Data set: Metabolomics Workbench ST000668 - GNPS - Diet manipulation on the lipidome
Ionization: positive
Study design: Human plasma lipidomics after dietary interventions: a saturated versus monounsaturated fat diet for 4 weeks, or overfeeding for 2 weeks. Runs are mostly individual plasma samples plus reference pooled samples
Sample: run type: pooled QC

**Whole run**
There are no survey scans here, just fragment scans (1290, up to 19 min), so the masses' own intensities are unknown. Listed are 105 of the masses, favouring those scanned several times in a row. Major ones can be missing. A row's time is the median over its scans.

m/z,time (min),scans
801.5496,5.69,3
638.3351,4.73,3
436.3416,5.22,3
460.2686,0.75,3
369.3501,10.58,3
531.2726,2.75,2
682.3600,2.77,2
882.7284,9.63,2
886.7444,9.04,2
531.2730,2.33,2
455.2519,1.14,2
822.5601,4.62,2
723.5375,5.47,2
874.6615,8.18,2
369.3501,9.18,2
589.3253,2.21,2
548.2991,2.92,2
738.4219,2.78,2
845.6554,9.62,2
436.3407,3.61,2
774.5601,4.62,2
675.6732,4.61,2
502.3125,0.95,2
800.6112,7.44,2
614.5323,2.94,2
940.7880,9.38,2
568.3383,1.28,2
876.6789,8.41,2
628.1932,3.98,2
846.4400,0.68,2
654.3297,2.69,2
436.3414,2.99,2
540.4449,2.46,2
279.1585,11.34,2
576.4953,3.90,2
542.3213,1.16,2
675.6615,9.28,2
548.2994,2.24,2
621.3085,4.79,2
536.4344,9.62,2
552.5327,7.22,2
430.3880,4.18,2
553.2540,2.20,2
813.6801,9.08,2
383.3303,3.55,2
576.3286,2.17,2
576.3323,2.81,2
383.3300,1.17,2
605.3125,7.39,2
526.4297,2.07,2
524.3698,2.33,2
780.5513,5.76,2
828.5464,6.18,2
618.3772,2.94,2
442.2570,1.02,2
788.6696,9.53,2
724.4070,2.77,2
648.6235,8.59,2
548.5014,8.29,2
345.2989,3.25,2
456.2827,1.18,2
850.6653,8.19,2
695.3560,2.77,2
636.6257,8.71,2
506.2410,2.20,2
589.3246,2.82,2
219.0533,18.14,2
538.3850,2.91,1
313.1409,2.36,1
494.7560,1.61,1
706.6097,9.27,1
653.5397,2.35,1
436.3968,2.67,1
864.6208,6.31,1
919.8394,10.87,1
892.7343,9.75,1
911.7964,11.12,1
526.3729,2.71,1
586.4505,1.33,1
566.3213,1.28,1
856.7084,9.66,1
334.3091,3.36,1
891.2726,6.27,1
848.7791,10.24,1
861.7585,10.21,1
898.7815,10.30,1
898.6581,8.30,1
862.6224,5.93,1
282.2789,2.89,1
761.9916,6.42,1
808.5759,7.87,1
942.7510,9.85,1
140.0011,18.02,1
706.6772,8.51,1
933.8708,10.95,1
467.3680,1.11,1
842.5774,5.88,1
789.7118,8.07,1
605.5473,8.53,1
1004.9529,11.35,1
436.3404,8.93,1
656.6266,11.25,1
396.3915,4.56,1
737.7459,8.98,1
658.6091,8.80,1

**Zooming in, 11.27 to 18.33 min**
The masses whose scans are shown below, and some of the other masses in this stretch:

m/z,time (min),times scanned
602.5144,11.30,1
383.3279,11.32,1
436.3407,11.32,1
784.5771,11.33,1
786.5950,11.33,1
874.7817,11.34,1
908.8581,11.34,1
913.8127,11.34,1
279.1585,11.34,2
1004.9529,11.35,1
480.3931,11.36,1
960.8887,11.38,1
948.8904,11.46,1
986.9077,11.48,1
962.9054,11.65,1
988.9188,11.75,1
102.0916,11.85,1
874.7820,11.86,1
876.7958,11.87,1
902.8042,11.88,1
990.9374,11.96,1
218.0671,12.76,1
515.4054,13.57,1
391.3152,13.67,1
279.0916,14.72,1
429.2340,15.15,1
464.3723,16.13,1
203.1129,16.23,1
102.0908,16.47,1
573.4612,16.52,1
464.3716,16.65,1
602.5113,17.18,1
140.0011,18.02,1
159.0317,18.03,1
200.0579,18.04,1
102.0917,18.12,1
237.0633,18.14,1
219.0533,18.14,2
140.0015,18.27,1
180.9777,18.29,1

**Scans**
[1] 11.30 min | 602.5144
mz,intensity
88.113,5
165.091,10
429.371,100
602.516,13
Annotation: Small ions: 88.113 C5H14N+. Tentative formulas, best first: C38H68NO4+, score 0.42. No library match.

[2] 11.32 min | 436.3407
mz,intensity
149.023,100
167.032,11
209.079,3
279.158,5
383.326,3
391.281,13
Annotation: Ion C26H46NO4+, likely [M+NH4]+ of C26H42O4; structure open. (p = 0.86). Likely class: Benzene and substituted derivatives. A better scan would help confirm this.
Peaks: m/z 149.023 C8H5O3+ | m/z 167.032 C8H7O4+ | m/z 279.158 C16H23O4+ | m/z 391.281 C24H39O4+ loss of C2H7N

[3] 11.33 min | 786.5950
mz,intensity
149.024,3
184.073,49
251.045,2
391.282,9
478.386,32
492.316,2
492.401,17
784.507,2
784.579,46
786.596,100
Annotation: phosphatidylcholine; PC 36:2; C44H84NO8P; [M+H]+.
Peaks: m/z 149.024 C8H5O3+ | m/z 184.073 C5H15NO4P+ | m/z 251.045 C12H12O4P+ | m/z 391.282 C24H39O4+ | m/z 786.596 C44H85NO8P+ precursor

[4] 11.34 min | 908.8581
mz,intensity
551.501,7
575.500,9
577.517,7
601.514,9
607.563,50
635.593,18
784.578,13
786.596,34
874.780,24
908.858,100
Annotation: Lipid: TG 54:0 (C57H110O6, [M+NH4]+).
Peaks: m/z 551.501 C35H67O4+ | m/z 607.563 C39H75O4+ | m/z 635.593 C41H79O4+ | m/z 908.858 C57H114NO6+ precursor

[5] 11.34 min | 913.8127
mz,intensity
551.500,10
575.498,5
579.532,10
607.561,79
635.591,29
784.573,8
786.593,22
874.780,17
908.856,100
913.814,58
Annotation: Comes out with scan 4, and together they fit one molecule, C57H110O6, as [M+NH4]+ there and [M+Na]+ here. That would make the ion C57H110NaO6+.

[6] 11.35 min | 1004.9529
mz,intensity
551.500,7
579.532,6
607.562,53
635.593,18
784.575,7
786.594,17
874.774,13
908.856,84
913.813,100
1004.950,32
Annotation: Ion formula probably C64H126NO6+. (p = 0.83). Likely class: Glycerolipids.
Peaks: m/z 579.532 C37H71O4+ | m/z 607.562 C39H75O4+ | m/z 635.593 C41H79O4+ | m/z 1004.950 C64H126NO6+ precursor

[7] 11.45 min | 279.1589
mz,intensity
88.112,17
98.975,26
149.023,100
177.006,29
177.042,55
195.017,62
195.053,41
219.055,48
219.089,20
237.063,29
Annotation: Ion C16H23O4+, likely [M+H]+ of C16H22O4; structure open. Much of the strong signal is not assigned to this ion.

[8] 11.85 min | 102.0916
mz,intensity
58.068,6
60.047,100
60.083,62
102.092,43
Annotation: Ion formula probably C5H12NO+.

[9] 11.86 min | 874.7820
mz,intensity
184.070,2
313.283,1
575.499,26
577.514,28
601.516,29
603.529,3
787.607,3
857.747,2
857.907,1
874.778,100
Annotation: Level 3: TG 52:3 | C55H100O6 | [M+NH4]+.
Peaks: m/z 575.499 C37H67O4+ | m/z 577.514 C37H69O4+ | m/z 601.516 C39H69O4+ | m/z 603.529 C39H71O4+ | m/z 874.778 C55H104NO6+ precursor

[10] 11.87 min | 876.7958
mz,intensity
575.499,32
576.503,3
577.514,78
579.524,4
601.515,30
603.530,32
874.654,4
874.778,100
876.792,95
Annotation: Precursor ion composition C55H106NO6+; no structure assigned.
Peaks: m/z 575.499 C37H67O4+ | m/z 577.514 C37H69O4+ | m/z 603.530 C39H71O4+ | m/z 876.792 C55H106NO6+ precursor

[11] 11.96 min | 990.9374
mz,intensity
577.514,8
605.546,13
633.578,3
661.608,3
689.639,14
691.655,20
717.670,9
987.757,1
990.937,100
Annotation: triacylglycerol; TG 60:1; C63H120O6; [M+NH4]+.
Peaks: m/z 577.514 C37H69O4+ | m/z 605.546 C39H73O4+ | m/z 633.578 C41H77O4+ | m/z 661.608 C43H81O4+ | m/z 689.639 C45H85O4+ | m/z 691.655 C45H87O4+ | m/z 717.670 C47H89O4+ | m/z 990.937 C63H124NO6+ precursor

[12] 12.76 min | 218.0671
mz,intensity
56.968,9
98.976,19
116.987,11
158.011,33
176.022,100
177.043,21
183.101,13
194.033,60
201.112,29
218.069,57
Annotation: Reads as calcium adduct ion (CaC5H14N4O3+). (p = 0.59)

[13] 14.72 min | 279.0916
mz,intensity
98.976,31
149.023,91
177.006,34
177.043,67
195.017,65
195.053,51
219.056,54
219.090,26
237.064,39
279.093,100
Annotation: Reads as calcium adduct ion (CaC10H23O4S+). (p = 0.68)

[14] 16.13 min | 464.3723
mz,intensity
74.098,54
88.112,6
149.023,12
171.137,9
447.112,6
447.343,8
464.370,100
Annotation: Ion formula probably C28H50NO4+.

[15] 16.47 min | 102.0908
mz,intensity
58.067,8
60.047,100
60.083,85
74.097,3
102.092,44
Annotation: Ion formula probably C5H12NO+.

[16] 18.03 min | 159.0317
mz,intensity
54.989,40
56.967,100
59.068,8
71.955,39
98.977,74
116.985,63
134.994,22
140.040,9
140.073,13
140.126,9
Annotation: Reads as inorganic or metal-containing ion. (p = 0.80)

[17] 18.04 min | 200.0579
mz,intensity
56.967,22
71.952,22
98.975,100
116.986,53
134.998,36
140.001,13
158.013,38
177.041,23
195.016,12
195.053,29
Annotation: Reads as calcium adduct ion (CaC7H14NO3+). (p = 0.80)

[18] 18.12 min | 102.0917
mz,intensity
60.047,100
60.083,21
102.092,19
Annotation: Ion formula probably C5H12NO+. Much of the strong signal is not assigned to this ion.

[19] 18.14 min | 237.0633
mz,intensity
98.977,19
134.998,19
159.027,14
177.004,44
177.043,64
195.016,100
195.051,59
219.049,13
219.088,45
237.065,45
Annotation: Reads as metal adduct ion. (p = 0.68)

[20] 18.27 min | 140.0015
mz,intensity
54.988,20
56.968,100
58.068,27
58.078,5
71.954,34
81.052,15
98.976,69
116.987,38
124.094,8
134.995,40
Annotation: Reads as inorganic or metal-containing ion. (p = 0.80)

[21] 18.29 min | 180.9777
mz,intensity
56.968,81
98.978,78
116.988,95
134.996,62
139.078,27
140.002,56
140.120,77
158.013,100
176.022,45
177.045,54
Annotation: Reads as calcium adduct ion (CaC4H6O4Na+). (p = 0.73)

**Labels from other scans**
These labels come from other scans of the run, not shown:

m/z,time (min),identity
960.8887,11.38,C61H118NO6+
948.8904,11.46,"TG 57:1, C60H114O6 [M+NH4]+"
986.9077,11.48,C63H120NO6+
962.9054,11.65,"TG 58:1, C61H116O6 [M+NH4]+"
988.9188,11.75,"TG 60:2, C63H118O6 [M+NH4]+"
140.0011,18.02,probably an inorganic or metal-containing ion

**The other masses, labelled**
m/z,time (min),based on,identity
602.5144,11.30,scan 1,unassigned
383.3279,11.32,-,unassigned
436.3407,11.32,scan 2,probably C26H42O4 [M+NH4]+
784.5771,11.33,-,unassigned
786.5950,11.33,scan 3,"PC 36:2, C44H84NO8P [M+H]+"
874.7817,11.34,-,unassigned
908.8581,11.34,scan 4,"TG 54:0, C57H110O6 [M+NH4]+"
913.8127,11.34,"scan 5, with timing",probably [M+Na]+ of the molecule that gives 908.8581 (TG 54:0)
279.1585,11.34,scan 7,probably C16H22O4 [M+H]+ (the spectrum may be mixed)
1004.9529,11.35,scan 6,tentatively C64H126NO6+
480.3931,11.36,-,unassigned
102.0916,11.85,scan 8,tentatively C5H12NO+
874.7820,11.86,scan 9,"TG 52:3, C55H100O6 [M+NH4]+"
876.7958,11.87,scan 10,C55H106NO6+
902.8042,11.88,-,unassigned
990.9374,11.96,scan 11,"TG 60:1, C63H120O6 [M+NH4]+"
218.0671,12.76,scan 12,probably a calcium adduct ion
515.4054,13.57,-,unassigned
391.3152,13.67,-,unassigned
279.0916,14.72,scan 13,probably a calcium adduct ion
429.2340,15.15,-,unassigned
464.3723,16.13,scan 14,tentatively C28H50NO4+
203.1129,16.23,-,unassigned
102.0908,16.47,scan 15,tentatively C5H12NO+
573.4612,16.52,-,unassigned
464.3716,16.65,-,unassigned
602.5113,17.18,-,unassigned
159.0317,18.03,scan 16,probably an inorganic or metal-containing ion
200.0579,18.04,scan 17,probably a calcium adduct ion
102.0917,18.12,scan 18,tentatively C5H12NO+ (the spectrum may be mixed)
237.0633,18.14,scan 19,probably a metal adduct ion
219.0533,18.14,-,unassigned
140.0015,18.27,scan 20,probably an inorganic or metal-containing ion
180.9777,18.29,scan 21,probably a calcium adduct ion

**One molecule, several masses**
- At 11.34 min, 2 masses probably come from one molecule, TG 54:0 (C57H110O6): 908.8581 [M+NH4]+ and 913.8127 [M+Na]+.